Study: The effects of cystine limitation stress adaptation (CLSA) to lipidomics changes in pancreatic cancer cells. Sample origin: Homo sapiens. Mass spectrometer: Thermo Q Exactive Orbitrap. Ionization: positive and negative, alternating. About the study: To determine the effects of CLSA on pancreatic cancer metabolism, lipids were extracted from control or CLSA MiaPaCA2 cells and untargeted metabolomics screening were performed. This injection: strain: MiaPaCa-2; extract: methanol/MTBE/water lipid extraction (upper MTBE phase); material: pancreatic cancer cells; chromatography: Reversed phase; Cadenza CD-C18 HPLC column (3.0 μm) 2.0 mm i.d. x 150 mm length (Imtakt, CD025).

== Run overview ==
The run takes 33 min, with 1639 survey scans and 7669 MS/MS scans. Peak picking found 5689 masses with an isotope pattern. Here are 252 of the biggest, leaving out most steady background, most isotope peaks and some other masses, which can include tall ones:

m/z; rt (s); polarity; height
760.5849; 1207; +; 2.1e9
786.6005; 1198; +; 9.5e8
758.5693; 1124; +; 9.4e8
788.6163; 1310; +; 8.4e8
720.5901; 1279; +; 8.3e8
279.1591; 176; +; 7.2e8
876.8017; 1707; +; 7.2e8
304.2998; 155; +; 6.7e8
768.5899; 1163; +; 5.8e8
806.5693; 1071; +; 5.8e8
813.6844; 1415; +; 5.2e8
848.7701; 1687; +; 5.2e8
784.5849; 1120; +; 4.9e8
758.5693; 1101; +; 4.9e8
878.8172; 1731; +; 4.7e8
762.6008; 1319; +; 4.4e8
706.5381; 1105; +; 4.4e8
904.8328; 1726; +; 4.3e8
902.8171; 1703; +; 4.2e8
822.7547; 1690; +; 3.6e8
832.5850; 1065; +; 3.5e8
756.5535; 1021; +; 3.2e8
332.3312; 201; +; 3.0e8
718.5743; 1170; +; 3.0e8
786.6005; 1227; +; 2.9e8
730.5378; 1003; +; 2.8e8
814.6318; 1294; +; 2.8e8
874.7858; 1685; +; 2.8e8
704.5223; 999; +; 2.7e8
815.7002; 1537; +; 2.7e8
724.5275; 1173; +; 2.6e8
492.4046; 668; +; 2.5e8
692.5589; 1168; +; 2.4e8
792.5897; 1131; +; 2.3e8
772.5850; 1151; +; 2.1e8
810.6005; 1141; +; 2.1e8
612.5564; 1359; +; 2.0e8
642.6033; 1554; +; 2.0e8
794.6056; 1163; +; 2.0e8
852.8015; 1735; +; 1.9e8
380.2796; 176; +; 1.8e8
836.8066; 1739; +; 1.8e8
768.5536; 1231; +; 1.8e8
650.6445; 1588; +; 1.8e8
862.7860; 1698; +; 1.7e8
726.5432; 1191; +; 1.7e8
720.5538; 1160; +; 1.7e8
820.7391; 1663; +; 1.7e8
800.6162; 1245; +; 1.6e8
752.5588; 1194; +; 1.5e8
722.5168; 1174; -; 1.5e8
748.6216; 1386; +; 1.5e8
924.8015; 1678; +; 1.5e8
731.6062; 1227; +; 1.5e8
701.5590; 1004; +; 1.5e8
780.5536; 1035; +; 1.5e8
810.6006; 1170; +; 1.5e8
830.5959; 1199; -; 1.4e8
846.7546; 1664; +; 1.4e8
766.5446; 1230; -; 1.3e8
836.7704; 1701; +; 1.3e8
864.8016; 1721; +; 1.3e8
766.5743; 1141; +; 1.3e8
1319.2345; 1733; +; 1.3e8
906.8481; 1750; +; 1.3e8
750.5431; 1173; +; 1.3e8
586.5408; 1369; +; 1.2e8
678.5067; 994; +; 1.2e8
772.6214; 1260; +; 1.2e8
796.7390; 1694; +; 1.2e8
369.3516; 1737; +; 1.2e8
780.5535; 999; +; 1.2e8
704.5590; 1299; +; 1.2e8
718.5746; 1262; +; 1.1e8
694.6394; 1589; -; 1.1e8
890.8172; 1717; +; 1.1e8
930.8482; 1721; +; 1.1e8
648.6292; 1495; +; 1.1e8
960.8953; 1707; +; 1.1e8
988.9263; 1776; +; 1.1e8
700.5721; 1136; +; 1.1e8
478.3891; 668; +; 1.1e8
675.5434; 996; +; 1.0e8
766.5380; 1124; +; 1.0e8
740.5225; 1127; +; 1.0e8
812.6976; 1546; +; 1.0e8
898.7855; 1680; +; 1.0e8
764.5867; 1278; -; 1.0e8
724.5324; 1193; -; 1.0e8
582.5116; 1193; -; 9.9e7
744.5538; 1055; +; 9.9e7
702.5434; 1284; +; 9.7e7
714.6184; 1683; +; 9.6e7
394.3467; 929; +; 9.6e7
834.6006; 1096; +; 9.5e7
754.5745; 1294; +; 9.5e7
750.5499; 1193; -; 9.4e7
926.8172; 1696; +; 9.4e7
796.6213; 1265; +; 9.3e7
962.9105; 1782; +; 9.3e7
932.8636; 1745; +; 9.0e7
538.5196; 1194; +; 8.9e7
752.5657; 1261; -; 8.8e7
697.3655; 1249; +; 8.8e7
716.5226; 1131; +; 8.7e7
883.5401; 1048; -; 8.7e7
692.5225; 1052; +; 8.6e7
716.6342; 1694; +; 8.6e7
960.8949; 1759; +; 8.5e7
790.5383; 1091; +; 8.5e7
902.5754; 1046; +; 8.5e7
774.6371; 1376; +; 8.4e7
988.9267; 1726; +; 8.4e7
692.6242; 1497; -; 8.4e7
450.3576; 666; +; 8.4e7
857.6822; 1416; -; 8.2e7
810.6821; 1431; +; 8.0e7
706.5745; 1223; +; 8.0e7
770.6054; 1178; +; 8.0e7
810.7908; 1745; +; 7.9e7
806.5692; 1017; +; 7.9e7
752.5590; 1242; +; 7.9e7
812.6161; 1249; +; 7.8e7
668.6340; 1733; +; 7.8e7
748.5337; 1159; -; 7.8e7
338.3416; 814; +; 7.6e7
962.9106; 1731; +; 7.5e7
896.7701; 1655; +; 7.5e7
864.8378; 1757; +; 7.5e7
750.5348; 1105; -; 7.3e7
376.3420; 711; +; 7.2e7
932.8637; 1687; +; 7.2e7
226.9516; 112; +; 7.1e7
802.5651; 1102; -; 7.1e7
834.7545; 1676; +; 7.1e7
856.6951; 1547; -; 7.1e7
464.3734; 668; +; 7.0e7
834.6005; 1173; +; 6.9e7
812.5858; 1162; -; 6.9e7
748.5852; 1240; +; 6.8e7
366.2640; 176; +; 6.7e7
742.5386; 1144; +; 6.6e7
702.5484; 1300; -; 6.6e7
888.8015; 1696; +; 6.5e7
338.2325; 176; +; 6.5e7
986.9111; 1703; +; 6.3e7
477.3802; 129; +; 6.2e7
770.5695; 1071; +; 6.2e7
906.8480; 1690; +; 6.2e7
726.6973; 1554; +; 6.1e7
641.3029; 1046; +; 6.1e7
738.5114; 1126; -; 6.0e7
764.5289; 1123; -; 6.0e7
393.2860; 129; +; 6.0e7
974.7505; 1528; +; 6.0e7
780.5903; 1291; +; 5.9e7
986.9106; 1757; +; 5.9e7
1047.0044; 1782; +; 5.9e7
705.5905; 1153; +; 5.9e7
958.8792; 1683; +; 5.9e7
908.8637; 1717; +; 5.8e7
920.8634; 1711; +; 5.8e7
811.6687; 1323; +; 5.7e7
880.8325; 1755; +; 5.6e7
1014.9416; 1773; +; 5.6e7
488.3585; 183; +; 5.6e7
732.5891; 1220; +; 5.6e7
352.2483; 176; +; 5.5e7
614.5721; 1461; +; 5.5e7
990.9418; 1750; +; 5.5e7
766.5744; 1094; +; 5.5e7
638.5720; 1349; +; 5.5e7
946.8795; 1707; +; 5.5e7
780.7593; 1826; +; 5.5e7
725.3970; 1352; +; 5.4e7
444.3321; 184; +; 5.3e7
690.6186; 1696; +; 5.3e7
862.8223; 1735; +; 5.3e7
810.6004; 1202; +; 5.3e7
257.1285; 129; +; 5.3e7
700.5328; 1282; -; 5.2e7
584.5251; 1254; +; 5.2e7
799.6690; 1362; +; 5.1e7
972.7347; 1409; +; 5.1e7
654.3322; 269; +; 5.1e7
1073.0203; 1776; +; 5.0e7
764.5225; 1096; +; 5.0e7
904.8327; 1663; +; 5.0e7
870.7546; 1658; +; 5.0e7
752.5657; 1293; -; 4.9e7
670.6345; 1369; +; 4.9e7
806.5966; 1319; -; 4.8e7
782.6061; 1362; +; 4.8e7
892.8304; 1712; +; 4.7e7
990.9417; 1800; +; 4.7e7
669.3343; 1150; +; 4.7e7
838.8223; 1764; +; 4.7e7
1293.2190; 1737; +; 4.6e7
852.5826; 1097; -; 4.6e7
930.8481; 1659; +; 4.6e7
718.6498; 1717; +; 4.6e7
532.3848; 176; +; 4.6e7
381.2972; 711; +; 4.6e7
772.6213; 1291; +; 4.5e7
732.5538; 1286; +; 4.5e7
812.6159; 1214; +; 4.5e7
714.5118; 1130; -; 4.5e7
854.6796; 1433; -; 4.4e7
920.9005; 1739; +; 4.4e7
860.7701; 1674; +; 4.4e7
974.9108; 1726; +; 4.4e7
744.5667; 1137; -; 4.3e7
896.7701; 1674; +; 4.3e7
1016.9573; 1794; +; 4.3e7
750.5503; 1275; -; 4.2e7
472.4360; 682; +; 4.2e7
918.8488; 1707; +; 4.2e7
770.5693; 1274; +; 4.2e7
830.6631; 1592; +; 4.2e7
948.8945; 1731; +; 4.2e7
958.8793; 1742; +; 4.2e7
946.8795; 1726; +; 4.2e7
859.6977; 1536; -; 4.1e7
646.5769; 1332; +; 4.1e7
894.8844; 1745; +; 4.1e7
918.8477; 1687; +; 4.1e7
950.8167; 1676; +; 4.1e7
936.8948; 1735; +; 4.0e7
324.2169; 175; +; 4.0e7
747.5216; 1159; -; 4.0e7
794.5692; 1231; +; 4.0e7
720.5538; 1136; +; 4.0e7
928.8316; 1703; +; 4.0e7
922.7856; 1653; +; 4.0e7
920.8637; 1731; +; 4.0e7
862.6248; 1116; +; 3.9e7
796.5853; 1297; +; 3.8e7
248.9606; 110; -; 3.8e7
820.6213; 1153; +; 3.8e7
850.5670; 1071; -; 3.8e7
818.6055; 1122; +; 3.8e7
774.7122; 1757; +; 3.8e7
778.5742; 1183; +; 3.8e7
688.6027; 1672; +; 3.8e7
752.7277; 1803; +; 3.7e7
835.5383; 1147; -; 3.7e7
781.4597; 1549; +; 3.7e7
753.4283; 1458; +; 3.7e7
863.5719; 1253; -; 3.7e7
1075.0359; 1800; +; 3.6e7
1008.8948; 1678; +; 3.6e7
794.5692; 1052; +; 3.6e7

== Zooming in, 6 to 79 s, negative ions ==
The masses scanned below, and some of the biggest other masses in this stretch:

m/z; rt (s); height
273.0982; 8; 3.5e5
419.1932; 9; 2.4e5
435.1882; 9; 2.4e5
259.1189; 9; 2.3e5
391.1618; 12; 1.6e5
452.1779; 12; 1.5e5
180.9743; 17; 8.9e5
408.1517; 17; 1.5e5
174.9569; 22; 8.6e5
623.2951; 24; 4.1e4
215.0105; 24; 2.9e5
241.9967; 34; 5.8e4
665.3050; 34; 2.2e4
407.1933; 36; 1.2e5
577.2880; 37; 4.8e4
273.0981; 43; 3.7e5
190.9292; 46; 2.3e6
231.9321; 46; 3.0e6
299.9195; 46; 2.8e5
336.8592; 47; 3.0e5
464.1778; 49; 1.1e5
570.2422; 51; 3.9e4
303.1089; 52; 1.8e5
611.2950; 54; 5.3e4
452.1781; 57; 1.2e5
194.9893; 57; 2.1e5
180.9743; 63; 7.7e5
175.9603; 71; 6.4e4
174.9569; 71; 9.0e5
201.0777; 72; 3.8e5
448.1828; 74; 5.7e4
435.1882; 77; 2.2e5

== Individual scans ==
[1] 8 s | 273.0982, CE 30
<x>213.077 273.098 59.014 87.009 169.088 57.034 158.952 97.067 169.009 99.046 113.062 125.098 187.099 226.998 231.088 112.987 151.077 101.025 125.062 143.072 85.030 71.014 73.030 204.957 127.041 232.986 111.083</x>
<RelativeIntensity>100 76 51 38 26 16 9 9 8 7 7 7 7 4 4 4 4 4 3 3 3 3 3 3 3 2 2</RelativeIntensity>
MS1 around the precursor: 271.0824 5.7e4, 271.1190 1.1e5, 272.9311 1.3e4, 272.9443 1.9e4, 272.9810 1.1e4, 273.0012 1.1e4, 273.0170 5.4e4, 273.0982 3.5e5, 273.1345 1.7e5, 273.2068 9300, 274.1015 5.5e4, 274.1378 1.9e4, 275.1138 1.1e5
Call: Composition C12H17O7-; not identified further.
Peak assignments: 57.034 C3H5O-; 59.014 C2H3O2-; 87.009 C3H3O3-; 113.062 C6H9O2-; 125.098 C8H13O-; 169.088 C9H13O3-; 187.099 C9H15O4-; 213.077 C10H13O5-; 231.088 C10H15O6-; 273.098 C12H17O7- precursor

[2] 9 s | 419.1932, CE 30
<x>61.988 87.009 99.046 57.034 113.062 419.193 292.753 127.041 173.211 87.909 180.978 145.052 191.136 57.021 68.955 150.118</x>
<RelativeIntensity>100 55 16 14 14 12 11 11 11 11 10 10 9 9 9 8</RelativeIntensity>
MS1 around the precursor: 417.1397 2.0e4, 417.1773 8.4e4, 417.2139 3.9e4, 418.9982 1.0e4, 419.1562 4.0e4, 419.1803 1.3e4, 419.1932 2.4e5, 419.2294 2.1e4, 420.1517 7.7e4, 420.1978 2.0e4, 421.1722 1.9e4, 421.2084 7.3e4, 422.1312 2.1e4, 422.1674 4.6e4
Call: Likely magnesium adduct ion: MgC18H34NO6Cl-.

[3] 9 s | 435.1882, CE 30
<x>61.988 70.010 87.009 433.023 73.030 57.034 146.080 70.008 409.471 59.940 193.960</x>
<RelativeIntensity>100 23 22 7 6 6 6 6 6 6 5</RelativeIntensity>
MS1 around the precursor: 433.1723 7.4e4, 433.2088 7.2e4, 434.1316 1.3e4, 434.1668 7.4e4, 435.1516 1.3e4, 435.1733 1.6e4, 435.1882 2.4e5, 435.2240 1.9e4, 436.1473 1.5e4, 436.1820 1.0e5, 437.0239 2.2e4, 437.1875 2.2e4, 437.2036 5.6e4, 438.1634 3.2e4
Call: Low-mass fragments fit 87.009 C3H3O3-, 73.030 C3H5O2-, 57.034 C3H5O-.

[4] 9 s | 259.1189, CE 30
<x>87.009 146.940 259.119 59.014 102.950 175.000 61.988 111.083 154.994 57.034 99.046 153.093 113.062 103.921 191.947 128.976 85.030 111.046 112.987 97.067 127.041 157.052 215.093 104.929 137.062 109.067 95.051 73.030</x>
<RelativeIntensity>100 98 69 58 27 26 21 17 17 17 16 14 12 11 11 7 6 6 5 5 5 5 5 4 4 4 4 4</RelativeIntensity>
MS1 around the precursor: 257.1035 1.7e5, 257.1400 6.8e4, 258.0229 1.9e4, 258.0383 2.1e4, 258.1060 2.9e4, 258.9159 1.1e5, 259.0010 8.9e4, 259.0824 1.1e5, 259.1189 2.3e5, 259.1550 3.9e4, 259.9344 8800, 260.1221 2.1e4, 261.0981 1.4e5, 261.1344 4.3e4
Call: Tentative composition C12H19O6-. This scan alone may not settle the call. The spectrum may be mixed.

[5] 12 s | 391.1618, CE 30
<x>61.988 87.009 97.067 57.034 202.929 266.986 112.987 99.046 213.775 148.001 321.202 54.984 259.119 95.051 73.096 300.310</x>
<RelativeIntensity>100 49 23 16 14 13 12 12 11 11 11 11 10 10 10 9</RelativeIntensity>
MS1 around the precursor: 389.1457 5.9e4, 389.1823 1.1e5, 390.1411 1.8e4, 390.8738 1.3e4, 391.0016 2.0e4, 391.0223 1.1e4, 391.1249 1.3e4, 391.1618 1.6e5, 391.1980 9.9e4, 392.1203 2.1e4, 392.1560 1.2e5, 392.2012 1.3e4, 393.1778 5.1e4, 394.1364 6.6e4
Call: Precursor loses C5H8O4 to 259.119. Low-mass fragments fit 87.009 C3H3O3-, 57.034 C3H5O-.

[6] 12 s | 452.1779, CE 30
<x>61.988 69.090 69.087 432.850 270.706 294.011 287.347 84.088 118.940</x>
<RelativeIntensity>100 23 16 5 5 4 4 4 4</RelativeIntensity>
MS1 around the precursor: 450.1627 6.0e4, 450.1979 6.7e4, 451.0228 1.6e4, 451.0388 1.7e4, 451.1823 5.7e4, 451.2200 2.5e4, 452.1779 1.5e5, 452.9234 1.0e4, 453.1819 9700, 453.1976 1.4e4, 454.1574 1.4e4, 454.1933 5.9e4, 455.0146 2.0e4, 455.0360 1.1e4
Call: Candidate ion formulas, none certain: C18H30NO12- 0.46.

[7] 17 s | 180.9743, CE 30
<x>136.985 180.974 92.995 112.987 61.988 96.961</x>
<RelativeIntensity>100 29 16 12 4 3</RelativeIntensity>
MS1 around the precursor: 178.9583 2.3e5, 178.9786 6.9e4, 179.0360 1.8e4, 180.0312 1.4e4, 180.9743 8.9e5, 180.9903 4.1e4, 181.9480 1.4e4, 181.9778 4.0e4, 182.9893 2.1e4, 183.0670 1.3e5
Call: Likely inorganic or metal-containing ion.

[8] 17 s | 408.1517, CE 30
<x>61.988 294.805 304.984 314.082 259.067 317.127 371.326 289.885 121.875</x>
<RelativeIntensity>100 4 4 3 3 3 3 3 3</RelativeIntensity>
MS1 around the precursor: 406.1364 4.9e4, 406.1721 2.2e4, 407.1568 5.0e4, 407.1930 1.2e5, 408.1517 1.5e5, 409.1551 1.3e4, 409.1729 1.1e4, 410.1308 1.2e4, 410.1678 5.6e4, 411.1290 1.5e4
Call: Candidate ion formulas, none certain: C16H26NO11- 0.77.

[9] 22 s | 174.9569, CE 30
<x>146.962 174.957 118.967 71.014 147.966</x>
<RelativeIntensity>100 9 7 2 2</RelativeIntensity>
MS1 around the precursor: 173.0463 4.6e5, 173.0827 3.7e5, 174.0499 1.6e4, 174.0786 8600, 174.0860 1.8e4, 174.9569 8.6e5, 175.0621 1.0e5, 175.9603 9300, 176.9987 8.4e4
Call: Likely inorganic or metal-containing ion.

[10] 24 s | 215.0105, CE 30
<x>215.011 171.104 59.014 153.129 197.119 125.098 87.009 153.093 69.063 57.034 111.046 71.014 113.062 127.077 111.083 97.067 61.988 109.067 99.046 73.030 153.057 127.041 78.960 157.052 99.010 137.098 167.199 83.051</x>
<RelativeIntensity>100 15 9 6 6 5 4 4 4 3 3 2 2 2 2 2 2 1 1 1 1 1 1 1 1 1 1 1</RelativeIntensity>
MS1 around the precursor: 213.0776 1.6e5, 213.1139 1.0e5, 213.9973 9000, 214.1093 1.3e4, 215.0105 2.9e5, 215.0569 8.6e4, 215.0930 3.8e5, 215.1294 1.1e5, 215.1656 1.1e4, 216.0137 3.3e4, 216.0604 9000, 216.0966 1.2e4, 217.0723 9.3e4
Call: Low-mass fragments fit 87.009 C3H3O3-, 73.030 C3H5O2-, 71.014 C3H3O2-, 59.014 C2H3O2-, 57.034 C3H5O-. The spectrum may be mixed.

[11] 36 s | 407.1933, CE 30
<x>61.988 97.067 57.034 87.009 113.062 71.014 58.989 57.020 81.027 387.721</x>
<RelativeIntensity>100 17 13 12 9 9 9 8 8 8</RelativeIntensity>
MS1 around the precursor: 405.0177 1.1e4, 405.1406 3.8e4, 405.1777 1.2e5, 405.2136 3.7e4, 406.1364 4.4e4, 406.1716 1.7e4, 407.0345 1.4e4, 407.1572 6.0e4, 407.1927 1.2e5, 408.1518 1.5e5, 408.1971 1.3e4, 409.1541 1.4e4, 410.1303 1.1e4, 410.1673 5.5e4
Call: Candidate ion formulas, none certain: C19H27N4O6- 0.52. Under C19H27N4O6-: fragment formulas: 97.067 C6H9O-, 87.009 C3H3O3-, 71.014 C3H3O2-, 57.034 C3H5O-.

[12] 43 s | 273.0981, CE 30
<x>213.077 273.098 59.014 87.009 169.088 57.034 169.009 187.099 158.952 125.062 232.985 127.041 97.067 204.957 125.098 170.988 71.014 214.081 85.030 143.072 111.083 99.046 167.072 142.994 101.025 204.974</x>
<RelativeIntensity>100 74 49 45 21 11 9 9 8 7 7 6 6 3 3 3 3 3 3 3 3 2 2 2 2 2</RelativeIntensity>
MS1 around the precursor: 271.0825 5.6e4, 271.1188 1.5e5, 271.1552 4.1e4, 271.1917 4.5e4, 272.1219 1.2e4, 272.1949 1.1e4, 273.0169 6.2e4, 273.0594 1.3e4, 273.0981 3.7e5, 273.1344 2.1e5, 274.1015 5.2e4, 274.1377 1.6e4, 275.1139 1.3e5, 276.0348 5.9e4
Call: Composition C12H17O7-; not identified further.
Peak assignments: 57.034 C3H5O-; 59.014 C2H3O2-; 87.009 C3H3O3-; 97.067 C6H9O-; 125.062 C7H9O2-; 169.088 C9H13O3-; 187.099 C9H15O4-; 213.077 C10H13O5-; 273.098 C12H17O7- precursor

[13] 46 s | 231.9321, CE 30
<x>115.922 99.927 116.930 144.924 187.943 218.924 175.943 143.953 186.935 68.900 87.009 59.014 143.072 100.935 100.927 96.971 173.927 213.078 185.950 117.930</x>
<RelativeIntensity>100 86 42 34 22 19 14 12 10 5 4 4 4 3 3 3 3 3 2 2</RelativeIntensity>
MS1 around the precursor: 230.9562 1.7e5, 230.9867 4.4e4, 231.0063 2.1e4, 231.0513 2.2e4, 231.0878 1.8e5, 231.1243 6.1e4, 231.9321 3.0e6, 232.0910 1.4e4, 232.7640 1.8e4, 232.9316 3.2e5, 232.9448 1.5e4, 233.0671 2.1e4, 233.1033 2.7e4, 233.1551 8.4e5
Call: Likely inorganic or metal-containing ion.

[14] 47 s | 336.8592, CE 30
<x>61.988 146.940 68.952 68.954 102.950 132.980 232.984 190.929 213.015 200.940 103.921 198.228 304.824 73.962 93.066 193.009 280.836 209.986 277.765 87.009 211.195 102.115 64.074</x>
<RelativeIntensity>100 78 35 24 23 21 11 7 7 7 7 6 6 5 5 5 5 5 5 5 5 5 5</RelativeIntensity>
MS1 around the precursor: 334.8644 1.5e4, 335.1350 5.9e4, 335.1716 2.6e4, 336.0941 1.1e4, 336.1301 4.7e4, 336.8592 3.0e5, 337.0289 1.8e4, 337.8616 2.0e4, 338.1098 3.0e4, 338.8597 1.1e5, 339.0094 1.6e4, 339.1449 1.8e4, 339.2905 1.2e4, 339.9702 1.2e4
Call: Likely inorganic or metal-containing ion.

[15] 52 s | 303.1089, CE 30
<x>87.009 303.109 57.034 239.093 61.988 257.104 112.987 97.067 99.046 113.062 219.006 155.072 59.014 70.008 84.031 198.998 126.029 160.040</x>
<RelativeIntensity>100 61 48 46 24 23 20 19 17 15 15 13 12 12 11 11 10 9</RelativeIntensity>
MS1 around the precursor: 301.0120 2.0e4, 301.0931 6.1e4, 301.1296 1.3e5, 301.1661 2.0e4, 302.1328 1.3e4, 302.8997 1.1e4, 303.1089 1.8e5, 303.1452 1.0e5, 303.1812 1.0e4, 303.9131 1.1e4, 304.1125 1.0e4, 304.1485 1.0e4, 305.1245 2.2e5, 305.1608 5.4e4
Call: Composition C13H19O8-; not identified further.
Peak assignments: 57.034 C3H5O-; 59.014 C2H3O2-; 87.009 C3H3O3-; 97.067 C6H9O-; 155.072 C8H11O3-; 239.093 C12H15O5-; 257.104 C12H17O6-; 303.109 C13H19O8- precursor

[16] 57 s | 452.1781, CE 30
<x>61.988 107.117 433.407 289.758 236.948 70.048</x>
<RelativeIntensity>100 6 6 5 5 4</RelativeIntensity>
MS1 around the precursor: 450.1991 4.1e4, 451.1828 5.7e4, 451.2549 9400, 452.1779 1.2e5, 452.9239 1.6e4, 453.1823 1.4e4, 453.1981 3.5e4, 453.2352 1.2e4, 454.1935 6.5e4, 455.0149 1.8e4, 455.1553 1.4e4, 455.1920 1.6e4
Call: Candidate ion formulas, none certain: C18H30NO12- 0.63.

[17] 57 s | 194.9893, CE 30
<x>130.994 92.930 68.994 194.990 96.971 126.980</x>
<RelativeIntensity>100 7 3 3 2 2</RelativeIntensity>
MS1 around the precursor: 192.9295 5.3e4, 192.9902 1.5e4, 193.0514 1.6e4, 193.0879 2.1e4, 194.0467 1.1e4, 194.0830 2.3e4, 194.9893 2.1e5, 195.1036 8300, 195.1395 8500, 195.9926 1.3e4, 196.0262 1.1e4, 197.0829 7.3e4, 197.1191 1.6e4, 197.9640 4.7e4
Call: Candidate ion formulas, none certain: C5H8O4PS- 0.11.

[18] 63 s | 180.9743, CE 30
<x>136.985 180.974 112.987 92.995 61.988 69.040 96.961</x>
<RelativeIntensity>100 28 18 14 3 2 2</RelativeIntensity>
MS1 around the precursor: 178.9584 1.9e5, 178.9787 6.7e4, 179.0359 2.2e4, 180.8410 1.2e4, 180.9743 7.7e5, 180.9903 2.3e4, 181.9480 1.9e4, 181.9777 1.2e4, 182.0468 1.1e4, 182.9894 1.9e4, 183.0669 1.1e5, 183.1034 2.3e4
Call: Likely inorganic or metal-containing ion.

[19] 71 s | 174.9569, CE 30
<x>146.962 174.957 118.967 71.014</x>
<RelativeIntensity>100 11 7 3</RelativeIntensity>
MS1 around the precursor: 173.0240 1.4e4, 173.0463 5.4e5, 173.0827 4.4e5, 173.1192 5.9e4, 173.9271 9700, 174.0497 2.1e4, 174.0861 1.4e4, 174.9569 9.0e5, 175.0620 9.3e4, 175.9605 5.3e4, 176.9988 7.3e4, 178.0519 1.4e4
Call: Likely inorganic or metal-containing ion.

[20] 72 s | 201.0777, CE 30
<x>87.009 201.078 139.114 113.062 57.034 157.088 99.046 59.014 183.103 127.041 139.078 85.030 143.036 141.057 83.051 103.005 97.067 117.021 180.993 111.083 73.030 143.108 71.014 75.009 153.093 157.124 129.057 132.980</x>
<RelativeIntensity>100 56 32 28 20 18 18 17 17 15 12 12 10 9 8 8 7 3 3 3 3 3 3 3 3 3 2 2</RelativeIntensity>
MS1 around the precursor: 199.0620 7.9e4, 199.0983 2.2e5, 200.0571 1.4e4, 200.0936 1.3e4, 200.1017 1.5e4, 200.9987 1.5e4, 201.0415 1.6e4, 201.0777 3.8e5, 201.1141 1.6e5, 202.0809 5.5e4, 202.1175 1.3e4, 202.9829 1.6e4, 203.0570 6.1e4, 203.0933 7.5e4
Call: Tentative composition C9H13O5-.
Peak assignments: 57.034 C3H5O-; 59.014 C2H3O2-; 83.051 C5H7O-; 85.030 C4H5O2-; 87.009 C3H3O3-; 97.067 C6H9O-; 103.005 C3H3O4-; 139.078 C8H11O2-; 141.057 C7H9O3-; 143.036 C6H7O4-; 157.088 C8H13O3-; 201.078 C9H13O5- precursor

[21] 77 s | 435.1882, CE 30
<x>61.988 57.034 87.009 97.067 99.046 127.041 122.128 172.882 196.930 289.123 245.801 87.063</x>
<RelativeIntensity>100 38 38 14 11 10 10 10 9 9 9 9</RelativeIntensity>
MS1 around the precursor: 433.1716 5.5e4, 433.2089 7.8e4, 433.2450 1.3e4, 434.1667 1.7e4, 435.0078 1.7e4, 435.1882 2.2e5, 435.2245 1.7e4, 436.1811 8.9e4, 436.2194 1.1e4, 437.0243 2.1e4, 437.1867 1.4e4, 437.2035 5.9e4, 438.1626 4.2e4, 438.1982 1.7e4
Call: Low-mass fragments fit 127.041 C6H7O3-, 97.067 C6H9O-, 87.009 C3H3O3-, 57.034 C3H5O-. Candidate ion formulas, none certain: C20H27N4O7- 0.25.

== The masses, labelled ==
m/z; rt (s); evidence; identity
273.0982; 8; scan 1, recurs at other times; C12H17O7- (perhaps background, or a peak's tail)
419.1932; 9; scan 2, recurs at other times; probably a magnesium adduct ion (perhaps background, or a peak's tail)
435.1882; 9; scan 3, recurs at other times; unassigned (perhaps background, or a peak's tail)
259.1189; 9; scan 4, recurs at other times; tentatively C12H19O6- (the spectrum may be mixed) (perhaps background, or a peak's tail)
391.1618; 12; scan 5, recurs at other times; unassigned (perhaps background, or a peak's tail)
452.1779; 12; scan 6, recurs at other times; unassigned (perhaps background, or a peak's tail)
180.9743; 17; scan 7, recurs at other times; probably an inorganic or metal-containing ion (perhaps background, or a peak's tail)
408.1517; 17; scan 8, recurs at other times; unassigned (perhaps background, or a peak's tail)
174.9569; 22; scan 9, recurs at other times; probably an inorganic or metal-containing ion (perhaps background, or a peak's tail)
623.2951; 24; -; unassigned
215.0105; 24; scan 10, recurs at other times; unassigned (perhaps background, or a peak's tail)
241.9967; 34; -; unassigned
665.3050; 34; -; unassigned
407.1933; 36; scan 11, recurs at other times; unassigned (perhaps background, or a peak's tail)
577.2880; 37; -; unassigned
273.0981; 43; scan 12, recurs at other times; C12H17O7- (perhaps background, or a peak's tail)
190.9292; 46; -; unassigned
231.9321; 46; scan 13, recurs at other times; probably an inorganic or metal-containing ion (perhaps background, or a peak's tail)
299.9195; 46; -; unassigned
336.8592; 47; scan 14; probably an inorganic or metal-containing ion
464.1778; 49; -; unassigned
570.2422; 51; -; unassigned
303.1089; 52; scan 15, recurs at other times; C13H19O8- (perhaps background, or a peak's tail)
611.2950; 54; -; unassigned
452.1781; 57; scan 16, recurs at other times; unassigned (perhaps background, or a peak's tail)
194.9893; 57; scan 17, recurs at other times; unassigned (perhaps background, or a peak's tail)
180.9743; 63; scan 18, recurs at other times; probably an inorganic or metal-containing ion (perhaps background, or a peak's tail)
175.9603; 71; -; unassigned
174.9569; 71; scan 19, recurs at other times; probably an inorganic or metal-containing ion (perhaps background, or a peak's tail)
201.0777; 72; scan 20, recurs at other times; tentatively C9H13O5- (perhaps background, or a peak's tail)
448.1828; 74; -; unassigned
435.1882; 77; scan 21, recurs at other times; unassigned (perhaps background, or a peak's tail)